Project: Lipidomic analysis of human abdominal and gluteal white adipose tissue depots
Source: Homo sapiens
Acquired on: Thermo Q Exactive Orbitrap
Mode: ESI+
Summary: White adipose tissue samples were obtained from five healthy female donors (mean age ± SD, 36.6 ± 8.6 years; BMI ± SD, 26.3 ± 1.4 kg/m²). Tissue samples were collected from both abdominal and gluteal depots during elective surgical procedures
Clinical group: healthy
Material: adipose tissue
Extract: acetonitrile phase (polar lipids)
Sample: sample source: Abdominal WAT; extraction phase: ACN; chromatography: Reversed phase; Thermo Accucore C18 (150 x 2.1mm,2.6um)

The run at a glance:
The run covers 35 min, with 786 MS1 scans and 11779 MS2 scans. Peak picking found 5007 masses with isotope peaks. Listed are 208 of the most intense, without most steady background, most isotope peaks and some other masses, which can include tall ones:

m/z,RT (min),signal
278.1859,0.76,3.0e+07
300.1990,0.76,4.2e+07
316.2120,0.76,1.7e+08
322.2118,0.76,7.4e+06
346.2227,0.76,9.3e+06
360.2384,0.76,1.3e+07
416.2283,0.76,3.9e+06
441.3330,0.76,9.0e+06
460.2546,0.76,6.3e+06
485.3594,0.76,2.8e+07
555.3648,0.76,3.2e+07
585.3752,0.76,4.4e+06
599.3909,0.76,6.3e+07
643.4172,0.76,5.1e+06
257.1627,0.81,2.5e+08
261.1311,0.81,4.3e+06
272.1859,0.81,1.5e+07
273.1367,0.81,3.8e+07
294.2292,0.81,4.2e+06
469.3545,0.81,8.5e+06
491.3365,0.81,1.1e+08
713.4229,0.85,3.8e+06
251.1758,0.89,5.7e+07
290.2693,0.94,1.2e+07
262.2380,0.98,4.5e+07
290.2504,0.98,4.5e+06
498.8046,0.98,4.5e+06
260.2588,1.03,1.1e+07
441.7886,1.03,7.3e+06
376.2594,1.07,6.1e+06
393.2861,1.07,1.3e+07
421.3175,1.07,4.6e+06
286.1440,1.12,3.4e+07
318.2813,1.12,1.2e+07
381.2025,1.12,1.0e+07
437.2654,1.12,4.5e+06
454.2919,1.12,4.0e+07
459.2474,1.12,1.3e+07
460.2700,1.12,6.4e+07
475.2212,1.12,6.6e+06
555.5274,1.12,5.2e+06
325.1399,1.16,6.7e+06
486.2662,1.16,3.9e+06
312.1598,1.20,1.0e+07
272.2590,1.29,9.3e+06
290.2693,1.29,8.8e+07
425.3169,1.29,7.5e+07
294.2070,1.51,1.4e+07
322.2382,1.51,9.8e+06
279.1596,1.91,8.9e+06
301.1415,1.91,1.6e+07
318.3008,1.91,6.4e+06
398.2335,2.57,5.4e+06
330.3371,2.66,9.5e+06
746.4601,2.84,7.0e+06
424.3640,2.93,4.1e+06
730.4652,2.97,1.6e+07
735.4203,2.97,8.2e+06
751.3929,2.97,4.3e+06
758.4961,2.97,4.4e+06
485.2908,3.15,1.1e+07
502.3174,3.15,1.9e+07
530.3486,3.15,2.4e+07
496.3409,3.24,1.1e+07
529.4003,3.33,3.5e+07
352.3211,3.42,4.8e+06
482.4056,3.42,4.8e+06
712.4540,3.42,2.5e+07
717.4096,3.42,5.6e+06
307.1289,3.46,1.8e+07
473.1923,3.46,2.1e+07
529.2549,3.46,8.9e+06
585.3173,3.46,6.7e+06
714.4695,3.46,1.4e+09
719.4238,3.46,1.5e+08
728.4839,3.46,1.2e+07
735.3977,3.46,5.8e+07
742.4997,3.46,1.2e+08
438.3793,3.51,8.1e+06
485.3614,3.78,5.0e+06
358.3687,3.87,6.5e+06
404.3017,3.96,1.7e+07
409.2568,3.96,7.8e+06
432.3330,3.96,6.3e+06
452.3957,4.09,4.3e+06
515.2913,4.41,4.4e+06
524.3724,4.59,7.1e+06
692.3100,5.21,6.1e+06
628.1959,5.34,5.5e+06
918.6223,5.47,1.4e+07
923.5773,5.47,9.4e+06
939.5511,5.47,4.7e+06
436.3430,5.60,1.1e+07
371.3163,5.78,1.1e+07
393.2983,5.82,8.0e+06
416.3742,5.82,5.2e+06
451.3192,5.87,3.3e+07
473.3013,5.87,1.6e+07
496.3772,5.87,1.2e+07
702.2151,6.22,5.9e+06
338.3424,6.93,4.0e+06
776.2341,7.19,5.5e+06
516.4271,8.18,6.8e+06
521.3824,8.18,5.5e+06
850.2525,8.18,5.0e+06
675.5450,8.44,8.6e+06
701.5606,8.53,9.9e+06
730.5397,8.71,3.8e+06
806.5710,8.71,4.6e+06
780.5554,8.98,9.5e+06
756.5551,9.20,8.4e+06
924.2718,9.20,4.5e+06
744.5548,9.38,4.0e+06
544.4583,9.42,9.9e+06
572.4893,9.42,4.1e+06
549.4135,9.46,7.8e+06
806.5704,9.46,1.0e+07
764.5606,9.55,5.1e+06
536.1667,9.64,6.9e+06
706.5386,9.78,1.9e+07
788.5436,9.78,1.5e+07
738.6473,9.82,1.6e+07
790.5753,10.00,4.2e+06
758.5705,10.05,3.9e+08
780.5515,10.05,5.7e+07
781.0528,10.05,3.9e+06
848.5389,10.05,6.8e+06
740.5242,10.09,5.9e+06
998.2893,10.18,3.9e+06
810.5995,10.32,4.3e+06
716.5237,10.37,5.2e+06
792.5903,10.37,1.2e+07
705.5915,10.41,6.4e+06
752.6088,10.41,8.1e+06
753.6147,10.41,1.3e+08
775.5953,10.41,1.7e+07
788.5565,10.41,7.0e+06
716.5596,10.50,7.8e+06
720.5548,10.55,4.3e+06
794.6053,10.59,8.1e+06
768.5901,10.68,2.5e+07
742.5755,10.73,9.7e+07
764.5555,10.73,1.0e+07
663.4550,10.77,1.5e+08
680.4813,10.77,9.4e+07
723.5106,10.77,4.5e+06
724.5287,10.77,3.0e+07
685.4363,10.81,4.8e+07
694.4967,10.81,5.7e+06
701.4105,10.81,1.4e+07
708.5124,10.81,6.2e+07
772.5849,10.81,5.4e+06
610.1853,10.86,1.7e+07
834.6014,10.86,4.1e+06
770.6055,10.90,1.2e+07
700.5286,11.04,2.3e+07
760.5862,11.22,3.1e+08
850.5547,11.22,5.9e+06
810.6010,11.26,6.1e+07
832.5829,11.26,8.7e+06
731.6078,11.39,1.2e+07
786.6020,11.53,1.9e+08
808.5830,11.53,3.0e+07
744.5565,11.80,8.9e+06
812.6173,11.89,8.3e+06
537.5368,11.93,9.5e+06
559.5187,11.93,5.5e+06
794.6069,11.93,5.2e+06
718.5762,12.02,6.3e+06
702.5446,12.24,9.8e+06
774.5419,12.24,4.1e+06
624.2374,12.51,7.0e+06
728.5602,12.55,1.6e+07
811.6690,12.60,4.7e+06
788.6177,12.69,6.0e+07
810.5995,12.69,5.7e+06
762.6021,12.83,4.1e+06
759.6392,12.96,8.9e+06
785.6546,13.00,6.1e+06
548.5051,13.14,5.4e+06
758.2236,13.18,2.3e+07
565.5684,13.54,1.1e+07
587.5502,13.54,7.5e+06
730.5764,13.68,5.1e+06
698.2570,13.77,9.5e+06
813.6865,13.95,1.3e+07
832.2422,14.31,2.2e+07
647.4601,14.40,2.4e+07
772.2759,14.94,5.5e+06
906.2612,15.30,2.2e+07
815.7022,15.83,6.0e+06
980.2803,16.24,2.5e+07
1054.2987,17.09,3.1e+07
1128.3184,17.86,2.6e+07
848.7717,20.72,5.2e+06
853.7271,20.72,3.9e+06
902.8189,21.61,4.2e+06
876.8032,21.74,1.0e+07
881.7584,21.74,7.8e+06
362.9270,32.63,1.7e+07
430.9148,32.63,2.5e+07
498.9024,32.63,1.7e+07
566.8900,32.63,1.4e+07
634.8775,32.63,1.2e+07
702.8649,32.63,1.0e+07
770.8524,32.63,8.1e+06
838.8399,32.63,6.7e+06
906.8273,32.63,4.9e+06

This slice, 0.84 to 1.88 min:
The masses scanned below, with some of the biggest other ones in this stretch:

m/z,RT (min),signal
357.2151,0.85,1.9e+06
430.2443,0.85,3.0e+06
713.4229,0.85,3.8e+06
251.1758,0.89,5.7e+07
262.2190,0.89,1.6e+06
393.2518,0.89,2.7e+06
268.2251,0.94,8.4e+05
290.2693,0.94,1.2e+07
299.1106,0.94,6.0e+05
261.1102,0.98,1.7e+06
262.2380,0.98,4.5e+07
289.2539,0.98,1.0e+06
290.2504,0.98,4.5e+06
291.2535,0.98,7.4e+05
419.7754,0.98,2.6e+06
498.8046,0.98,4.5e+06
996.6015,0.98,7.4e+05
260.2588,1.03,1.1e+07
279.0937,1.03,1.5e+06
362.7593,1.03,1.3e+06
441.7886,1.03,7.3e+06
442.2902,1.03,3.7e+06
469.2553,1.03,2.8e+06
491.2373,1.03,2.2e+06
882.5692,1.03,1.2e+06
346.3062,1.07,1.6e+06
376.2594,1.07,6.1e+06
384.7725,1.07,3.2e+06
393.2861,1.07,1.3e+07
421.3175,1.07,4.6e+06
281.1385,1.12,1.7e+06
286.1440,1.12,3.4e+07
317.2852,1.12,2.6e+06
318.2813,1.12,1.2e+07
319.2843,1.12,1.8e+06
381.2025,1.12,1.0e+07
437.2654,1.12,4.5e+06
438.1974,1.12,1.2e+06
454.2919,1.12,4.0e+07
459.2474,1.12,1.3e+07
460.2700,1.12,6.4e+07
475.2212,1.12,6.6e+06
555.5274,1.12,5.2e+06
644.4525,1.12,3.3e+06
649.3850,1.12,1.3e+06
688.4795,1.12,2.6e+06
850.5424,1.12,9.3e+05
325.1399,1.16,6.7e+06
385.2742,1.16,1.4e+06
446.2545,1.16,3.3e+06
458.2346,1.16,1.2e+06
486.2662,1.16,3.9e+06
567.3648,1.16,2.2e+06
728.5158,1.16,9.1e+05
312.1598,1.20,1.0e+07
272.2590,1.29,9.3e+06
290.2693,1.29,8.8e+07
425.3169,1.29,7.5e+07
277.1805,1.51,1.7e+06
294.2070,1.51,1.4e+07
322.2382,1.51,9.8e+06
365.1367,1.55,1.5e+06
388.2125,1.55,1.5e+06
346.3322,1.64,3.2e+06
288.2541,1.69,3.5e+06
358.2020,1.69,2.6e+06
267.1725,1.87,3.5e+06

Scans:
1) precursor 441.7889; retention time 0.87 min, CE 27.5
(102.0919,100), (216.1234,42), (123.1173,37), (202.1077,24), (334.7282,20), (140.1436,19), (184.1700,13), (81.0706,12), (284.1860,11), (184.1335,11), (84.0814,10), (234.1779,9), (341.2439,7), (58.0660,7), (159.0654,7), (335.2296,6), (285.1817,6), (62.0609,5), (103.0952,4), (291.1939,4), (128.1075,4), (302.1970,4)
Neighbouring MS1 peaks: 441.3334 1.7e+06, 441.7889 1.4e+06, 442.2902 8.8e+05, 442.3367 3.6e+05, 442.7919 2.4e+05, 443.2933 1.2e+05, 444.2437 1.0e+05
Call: Likely multiply charged ion. This ion alone may not settle the call. The spectrum may be mixed.

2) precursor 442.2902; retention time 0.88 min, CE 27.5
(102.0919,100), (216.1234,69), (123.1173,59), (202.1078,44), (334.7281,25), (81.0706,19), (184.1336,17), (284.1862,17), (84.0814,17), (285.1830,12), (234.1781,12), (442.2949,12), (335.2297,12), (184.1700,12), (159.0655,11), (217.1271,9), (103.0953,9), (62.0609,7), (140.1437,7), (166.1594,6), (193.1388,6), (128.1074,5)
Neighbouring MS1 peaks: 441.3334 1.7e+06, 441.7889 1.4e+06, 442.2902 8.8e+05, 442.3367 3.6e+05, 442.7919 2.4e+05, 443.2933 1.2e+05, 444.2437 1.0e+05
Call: By mass alone: 166.1594 C11H20N+, 159.0655 C7H11O4+, 140.1437 C9H18N+, 128.1074 C7H14NO+, 123.1173 C9H15+, 102.0919 C5H12NO+, 84.0814 C5H10N+, 81.0706 C6H9+.

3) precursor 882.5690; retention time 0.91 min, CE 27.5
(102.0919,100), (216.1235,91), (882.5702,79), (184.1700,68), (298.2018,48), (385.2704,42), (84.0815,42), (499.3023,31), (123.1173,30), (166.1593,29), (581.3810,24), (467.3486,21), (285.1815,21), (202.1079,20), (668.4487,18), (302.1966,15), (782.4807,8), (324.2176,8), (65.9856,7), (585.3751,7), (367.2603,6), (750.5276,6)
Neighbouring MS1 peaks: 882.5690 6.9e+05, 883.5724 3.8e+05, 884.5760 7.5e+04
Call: By mass alone: 166.1593 C11H20N+, 123.1173 C9H15+, 102.0919 C5H12NO+, 84.0815 C5H10N+.

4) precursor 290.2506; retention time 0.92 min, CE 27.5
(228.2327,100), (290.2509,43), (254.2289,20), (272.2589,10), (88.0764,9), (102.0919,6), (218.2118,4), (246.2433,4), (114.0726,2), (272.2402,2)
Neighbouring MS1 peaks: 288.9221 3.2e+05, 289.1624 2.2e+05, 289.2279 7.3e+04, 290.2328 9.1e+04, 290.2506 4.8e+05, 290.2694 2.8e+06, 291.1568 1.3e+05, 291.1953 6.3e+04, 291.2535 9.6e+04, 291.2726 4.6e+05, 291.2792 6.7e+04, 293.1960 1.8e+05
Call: Ion formula probably C16H34NO3+. The selected precursor is its M+2 isotope peak. The spectrum may be mixed.

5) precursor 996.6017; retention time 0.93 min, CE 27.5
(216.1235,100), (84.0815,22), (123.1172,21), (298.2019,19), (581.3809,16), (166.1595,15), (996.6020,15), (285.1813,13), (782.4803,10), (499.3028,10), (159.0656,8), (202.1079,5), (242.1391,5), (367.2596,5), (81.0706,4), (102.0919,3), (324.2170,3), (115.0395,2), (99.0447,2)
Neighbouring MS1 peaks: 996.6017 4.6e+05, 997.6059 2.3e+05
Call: By mass alone: 166.1595 C11H20N+, 159.0656 C7H11O4+, 123.1172 C9H15+, 84.0815 C5H10N+.

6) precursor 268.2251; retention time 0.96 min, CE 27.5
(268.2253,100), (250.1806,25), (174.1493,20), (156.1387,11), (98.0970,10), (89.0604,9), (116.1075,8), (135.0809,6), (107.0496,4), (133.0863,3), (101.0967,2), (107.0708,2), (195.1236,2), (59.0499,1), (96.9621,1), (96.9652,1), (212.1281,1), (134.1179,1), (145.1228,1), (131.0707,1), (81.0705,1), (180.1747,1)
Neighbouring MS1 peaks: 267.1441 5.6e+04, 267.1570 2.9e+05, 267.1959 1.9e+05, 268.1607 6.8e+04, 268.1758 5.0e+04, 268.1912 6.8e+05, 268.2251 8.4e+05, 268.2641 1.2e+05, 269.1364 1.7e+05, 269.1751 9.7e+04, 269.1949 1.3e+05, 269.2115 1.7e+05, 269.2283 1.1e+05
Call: By mass alone: 174.1493 C9H20NO2+, 116.1075 C6H14NO+, 107.0708 C4H11O3+, 101.0967 C6H13O+, 89.0604 C4H9O2+. The spectrum may be mixed.

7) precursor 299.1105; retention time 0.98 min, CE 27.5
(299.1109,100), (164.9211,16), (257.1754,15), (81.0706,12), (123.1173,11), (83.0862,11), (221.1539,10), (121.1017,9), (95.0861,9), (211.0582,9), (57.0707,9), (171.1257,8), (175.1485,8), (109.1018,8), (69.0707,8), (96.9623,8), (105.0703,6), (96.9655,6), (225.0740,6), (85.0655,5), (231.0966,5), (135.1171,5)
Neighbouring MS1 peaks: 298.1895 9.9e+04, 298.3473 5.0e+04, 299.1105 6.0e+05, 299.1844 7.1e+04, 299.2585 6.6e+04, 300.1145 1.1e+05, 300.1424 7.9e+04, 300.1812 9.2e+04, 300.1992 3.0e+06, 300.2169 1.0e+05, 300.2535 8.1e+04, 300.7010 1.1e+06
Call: Composition C12H20NaO7+; not identified further.
Fragment ions:
- 57.0707 C4H9+
- 69.0707 C5H9+
- 81.0706 C6H9+
- 83.0862 C6H11+
- 85.0655 C5H9O+
- 95.0861 C7H11+
- 105.0703 C8H9+
- 109.1018 C8H13+
- 121.1017 C9H13+
- 123.1173 C9H15+
- 135.1171 C10H15+
- 211.0582 C8H12NaO5+
- 225.0740 C9H14NaO5+
- 299.1109 C12H20NaO7+ precursor

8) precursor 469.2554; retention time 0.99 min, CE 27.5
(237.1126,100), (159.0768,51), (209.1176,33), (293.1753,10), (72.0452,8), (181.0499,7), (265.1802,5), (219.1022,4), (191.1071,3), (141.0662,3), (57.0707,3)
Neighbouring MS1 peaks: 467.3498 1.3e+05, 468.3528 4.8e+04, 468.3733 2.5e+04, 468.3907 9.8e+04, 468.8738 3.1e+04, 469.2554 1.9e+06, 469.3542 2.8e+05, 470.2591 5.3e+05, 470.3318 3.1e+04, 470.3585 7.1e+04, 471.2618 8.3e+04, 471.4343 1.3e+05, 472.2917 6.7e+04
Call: Formula candidates: C23H37N2O8+, score 0.84. The first would be C23H36N2O8 as [M+H]+. Under C23H37N2O8+: assigned product ions: 293.1753 C17H25O4+, 265.1802 C16H25O3+, 237.1126 C13H17O4+, 209.1176 C12H17O3+, 181.0499 C9H9O4+, 159.0768 C6H11N2O3+, 72.0452 C3H6NO+.

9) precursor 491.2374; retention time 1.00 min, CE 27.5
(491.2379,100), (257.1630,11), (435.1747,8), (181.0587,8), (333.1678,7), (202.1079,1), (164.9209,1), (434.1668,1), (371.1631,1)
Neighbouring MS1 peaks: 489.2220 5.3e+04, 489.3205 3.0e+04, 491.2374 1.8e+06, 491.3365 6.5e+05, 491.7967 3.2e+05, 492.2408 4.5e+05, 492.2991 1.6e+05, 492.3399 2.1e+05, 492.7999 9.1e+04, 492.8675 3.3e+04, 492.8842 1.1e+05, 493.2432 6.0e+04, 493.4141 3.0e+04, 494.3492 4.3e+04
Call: Precursor loses C4H8 to 435.1747. Formula candidates: C23H36N2NaO8+, score 0.38.

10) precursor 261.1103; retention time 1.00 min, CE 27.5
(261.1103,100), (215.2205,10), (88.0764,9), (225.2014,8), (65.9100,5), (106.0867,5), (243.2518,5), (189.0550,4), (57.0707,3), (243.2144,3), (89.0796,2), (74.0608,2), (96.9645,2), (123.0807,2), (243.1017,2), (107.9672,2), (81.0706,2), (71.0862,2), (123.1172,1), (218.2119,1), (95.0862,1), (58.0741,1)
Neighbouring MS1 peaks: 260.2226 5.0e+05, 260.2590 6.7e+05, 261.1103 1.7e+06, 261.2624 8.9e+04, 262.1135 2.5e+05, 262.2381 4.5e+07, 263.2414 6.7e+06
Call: By mass alone: 123.1172 C9H15+, 123.0807 C8H11O+, 106.0867 C4H12NO2+, 95.0862 C7H11+, 88.0764 C4H10NO+, 81.0706 C6H9+, 71.0862 C5H11+.

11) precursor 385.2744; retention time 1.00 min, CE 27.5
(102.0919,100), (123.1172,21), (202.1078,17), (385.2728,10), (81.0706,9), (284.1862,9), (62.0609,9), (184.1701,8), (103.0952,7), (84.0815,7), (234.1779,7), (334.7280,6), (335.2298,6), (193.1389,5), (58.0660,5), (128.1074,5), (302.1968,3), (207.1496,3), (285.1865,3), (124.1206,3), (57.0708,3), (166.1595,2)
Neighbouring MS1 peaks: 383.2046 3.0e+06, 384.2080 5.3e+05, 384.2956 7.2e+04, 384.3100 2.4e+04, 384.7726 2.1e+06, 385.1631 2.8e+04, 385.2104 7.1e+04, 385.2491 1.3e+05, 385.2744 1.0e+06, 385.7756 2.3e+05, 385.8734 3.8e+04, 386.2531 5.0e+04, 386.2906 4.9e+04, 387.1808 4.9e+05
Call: By mass alone: 123.1172 C9H15+, 102.0919 C5H12NO+, 84.0815 C5H10N+, 81.0706 C6H9+.

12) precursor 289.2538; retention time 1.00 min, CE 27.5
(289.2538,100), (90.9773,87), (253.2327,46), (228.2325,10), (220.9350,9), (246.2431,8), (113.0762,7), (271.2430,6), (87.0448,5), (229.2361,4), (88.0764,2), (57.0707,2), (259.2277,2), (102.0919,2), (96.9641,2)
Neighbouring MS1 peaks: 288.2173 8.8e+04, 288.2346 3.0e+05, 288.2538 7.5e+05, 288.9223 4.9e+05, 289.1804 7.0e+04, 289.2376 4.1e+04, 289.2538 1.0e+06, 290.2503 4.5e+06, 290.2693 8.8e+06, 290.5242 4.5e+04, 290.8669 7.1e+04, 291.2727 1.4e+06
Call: Precursor loses 2 H2O to 253.2327. By mass alone: 87.0448 C4H7O2+.

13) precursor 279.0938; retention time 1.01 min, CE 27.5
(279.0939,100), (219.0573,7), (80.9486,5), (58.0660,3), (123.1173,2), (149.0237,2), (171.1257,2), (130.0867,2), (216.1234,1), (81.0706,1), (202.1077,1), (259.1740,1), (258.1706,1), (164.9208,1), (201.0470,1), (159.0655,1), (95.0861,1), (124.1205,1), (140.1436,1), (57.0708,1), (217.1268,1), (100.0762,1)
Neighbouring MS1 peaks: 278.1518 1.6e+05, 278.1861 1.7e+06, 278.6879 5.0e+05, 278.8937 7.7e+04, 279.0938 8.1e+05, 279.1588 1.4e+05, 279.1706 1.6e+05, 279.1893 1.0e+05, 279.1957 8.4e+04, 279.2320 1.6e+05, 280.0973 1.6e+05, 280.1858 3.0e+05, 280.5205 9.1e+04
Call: Ion formula probably C18H16OP+. The spectrum may be mixed.

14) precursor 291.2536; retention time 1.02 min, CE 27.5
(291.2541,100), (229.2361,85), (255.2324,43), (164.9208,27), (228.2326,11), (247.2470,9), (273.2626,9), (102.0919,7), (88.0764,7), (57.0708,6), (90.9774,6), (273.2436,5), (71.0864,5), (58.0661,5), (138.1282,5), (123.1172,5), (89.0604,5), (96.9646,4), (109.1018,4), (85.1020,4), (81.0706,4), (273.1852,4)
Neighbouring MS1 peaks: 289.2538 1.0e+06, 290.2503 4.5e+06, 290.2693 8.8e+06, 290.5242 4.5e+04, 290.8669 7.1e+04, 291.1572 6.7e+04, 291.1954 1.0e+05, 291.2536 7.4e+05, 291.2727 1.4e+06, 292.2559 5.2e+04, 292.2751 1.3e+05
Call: Ion formula probably C16H35O4+. The call may need more than this one scan. The spectrum may be mixed.

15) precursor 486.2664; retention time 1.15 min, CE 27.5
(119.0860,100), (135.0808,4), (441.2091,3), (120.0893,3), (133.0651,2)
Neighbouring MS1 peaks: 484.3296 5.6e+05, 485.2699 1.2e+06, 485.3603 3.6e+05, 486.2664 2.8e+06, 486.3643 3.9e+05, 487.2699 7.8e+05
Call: By mass alone: 119.0860 C9H11+. Formula candidates: C19H40N3O11+, score 0.08.

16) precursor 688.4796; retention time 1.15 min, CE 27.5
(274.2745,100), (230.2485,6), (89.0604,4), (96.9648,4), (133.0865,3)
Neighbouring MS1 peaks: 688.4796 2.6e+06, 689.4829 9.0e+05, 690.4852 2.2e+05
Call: Formula candidates: C40H66NO8+, score 0.83. The first would be C40H65NO8 as [M+H]+. Under C40H66NO8+: fragment formulas: 274.2745 C16H36NO2+, 230.2485 C14H32NO+.

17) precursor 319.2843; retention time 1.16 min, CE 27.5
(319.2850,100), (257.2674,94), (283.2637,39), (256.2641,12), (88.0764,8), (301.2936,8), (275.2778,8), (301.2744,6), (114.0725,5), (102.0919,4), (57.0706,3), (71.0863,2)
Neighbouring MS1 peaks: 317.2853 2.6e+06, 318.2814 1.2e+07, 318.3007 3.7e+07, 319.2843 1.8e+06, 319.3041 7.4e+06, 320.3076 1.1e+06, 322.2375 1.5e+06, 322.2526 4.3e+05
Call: Precursor loses 2 H2O to 283.2637. By mass alone: 88.0764 C4H10NO+. The spectrum may be mixed.

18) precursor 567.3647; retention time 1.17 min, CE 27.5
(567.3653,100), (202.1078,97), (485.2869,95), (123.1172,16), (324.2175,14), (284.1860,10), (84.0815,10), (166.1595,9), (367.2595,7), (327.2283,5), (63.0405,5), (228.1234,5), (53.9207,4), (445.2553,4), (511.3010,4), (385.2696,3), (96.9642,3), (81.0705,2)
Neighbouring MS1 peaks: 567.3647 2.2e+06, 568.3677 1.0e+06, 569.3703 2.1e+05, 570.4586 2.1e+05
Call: C30H51N2O8+; most likely C30H50N2O8 as [M+H]+. No structure assigned.
Fragment ions:
- 84.0815 C5H10N+
- 123.1172 C9H15+
- 166.1595 C11H20N+
- 202.1078 C9H16NO4+
- 228.1234 C11H18NO4+
- 284.1860 C15H26NO4+
- 324.2175 C18H30NO4+
- 327.2283 C17H31N2O4+
- 367.2595 C20H35N2O4+
- 445.2553 C21H37N2O8+
- 485.2869 C24H41N2O8+
- 567.3653 C30H51N2O8+ precursor

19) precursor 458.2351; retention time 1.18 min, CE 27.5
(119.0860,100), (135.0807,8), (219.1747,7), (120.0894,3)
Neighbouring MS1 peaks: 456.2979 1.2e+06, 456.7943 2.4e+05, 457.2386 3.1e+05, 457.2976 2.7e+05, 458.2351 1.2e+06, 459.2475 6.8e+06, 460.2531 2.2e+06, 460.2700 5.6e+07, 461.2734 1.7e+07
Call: By mass alone: 135.0807 C9H11O+, 119.0860 C9H11+.

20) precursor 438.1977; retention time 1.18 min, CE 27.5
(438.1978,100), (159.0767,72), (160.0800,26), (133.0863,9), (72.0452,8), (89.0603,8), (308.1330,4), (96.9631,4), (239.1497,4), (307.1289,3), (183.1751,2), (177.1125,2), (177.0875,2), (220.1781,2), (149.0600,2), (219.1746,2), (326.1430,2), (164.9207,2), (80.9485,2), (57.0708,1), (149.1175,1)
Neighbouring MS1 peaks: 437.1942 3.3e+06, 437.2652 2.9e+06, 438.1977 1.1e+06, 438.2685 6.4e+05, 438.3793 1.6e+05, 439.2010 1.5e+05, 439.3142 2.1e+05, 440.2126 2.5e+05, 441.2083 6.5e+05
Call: By mass alone: 159.0767 C6H11N2O3+, 133.0863 C6H13O3+, 89.0603 C4H9O2+.

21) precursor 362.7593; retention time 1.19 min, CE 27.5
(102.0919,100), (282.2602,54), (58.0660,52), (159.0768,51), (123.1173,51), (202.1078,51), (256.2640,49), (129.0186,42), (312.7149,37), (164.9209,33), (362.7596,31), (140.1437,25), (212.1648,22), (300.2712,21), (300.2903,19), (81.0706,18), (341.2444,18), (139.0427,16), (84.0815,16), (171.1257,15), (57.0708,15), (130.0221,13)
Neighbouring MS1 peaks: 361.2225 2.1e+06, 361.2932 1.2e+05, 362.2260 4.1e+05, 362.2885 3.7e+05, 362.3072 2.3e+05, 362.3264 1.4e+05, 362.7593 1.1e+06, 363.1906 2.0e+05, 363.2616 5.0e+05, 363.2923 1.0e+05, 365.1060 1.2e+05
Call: Likely multiply charged ion. This ion alone may not settle the call.

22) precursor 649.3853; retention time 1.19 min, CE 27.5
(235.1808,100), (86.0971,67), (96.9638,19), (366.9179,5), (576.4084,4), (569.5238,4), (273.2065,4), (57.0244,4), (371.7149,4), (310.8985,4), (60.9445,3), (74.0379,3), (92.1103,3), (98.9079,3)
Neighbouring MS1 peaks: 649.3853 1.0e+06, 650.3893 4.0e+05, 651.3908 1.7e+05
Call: By mass alone: 86.0971 C5H12N+. Formula candidates: C38H53N2O7+, score 0.19.

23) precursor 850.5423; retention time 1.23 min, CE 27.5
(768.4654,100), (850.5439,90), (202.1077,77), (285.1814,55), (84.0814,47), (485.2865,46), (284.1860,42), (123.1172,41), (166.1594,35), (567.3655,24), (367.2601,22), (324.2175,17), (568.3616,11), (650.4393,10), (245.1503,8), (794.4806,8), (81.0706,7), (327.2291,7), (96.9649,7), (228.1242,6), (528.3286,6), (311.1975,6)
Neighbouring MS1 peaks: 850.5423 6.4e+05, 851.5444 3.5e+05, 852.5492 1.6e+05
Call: By mass alone: 166.1594 C11H20N+, 123.1172 C9H15+, 84.0814 C5H10N+, 81.0706 C6H9+.

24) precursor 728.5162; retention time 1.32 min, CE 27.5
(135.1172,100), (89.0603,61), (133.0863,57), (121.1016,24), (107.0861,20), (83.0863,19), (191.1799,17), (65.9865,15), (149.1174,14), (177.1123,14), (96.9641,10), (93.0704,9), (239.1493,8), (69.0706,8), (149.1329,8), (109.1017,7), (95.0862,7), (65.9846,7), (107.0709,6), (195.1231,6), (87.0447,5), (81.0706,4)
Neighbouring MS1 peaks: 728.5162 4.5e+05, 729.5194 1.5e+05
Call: Ion formula probably C36H74NO13+. The call may need more than this one scan.
Possible structures for C36H70O13 [M+NH4]+ (probability):
- CCCCCCCCCC(=O)OCCOCCOCCOCCOCCOCCOCCOCCOCCOCCOC(=O)CCCCC: 0.12
- CCCCC(CC)C(=O)OCCOCCOCCOCCOCCOCCOCCOCCOCCOCCOC(=O)C(CC)CCCC: 0.08
- CCCCCCCC(=O)OCCOCCOCCOCCOCCOCCOCCOCCOCCOCCOC(=O)C(CC)CCCC: 0.04
- something else: 0.76
Fragment ions:
- 69.0706 C5H9+
- 83.0863 C6H11+
- 87.0447 C4H7O2+
- 89.0603 C4H9O2+
- 93.0704 C7H9+
- 95.0862 C7H11+
- 107.0709 C4H11O3+
- 107.0861 C8H11+
- 109.1017 C8H13+
- 121.1016 C9H13+
- 133.0863 C6H13O3+
- 135.1172 C10H15+
- 149.1174 C7H17O3+
- 149.1329 C11H17+
- 177.1123 C8H17O4+
- 191.1799 C14H23+
- 195.1231 C8H19O5+
- 239.1493 C10H23O6+

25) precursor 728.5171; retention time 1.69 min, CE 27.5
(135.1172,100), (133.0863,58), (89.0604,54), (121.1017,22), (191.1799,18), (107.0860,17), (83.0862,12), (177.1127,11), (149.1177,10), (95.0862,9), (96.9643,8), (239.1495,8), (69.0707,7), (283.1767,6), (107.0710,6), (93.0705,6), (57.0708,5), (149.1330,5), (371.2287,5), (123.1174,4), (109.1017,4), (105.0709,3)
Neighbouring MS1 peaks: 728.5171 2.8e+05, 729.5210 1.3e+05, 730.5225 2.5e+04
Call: Ion formula probably C36H74NO13+. The call may need more than this one scan.
Possible structures for C36H70O13 [M+NH4]+ (probability):
- CCCCCCCCCC(=O)OCCOCCOCCOCCOCCOCCOCCOCCOCCOCCOC(=O)CCCCC: 0.12
- CCCCC(CC)C(=O)OCCOCCOCCOCCOCCOCCOCCOCCOCCOCCOC(=O)C(CC)CCCC: 0.08
- CCCCCCCC(=O)OCCOCCOCCOCCOCCOCCOCCOCCOCCOCCOC(=O)C(CC)CCCC: 0.04
- something else: 0.76
Fragment ions:
- 57.0708 C4H9+
- 69.0707 C5H9+
- 83.0862 C6H11+
- 89.0604 C4H9O2+
- 93.0705 C7H9+
- 95.0862 C7H11+
- 107.0710 C4H11O3+
- 107.0860 C8H11+
- 121.1017 C9H13+
- 133.0863 C6H13O3+
- 135.1172 C10H15+
- 149.1177 C7H17O3+
- 149.1330 C11H17+
- 177.1127 C8H17O4+
- 191.1799 C14H23+
- 239.1495 C10H23O6+
- 283.1767 C12H27O7+
- 371.2287 C16H35O9+

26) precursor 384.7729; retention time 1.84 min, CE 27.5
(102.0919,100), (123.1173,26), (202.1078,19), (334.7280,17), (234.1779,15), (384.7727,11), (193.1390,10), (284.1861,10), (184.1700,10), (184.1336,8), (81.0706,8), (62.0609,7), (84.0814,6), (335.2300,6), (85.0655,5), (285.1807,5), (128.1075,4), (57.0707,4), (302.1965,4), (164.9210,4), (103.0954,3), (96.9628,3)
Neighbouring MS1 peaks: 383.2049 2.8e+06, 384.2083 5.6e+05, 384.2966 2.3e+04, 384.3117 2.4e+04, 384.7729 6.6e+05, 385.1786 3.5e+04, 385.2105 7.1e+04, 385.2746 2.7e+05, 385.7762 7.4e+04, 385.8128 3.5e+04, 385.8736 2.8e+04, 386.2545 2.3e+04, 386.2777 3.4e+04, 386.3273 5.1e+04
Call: By mass alone: 123.1173 C9H15+, 102.0919 C5H12NO+, 84.0814 C5H10N+, 81.0706 C6H9+.

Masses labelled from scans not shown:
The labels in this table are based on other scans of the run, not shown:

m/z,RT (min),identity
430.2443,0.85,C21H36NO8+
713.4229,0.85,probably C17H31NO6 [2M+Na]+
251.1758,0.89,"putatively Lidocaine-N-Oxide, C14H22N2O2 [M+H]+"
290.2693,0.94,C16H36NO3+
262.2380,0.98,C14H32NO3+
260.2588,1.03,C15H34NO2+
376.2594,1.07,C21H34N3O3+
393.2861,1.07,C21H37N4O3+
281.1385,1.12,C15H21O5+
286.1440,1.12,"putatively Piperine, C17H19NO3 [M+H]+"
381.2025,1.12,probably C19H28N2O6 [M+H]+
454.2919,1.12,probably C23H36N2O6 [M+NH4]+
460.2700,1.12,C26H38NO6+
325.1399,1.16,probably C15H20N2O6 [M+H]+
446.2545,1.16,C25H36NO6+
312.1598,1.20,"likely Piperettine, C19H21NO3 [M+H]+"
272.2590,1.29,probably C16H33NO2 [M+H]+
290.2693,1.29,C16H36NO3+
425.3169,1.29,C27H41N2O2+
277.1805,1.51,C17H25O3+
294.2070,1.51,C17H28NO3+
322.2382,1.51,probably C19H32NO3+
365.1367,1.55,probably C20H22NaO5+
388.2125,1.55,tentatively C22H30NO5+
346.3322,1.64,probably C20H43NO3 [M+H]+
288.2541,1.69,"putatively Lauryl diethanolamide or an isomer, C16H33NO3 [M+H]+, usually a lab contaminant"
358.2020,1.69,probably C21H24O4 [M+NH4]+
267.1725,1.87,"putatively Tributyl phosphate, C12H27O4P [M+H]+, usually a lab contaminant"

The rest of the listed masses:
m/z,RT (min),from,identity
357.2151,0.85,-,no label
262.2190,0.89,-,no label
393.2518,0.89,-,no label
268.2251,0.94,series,"likely a PEG-type polymer or detergent, one of a series 44.026 Da apart in neutral mass"
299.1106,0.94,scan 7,C12H20NaO7+
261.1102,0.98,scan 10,no label
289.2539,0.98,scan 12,no label
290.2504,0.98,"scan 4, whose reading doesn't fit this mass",no label
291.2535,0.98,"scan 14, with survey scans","probably an isotope peak of 290.2504, and not the ion that its scan alone suggests"
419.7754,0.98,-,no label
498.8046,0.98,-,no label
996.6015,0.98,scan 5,no label
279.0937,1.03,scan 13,tentatively C18H16OP+ (the spectrum may be mixed)
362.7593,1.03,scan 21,probably a multiply charged ion
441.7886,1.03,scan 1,probably a multiply charged ion
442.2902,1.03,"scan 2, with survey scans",probably an isotope peak of 441.7886
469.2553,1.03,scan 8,no label
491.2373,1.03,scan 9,no label
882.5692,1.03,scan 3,no label
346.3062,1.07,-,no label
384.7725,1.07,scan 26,no label
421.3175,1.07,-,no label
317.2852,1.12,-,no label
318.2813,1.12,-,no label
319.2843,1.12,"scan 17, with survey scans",probably an isotope peak of 317.2852
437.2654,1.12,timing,probably [M+H]+ of the molecule that gives 454.2919 (C23H36N2O6)
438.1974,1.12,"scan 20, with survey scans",probably an isotope peak of 437.1941
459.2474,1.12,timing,probably [M+Na]+ of the molecule that gives 454.2919 (C23H36N2O6)
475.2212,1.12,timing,probably [M+K]+ of the molecule that gives 454.2919 (C23H36N2O6)
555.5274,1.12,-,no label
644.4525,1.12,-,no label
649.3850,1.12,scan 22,no label
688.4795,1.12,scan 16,no label
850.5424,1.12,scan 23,no label
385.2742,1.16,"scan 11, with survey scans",probably an isotope peak of 384.7725
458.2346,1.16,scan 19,no label
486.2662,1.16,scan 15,no label
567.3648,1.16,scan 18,probably C30H50N2O8 [M+H]+
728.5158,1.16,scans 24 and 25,tentatively C36H74NO13+

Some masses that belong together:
- At 1.12 min, 4 masses probably come from one molecule, C23H36N2O6: 454.2919 [M+NH4]+, 437.2654 [M+H]+, 459.2474 [M+Na]+ and 475.2212 [M+K]+.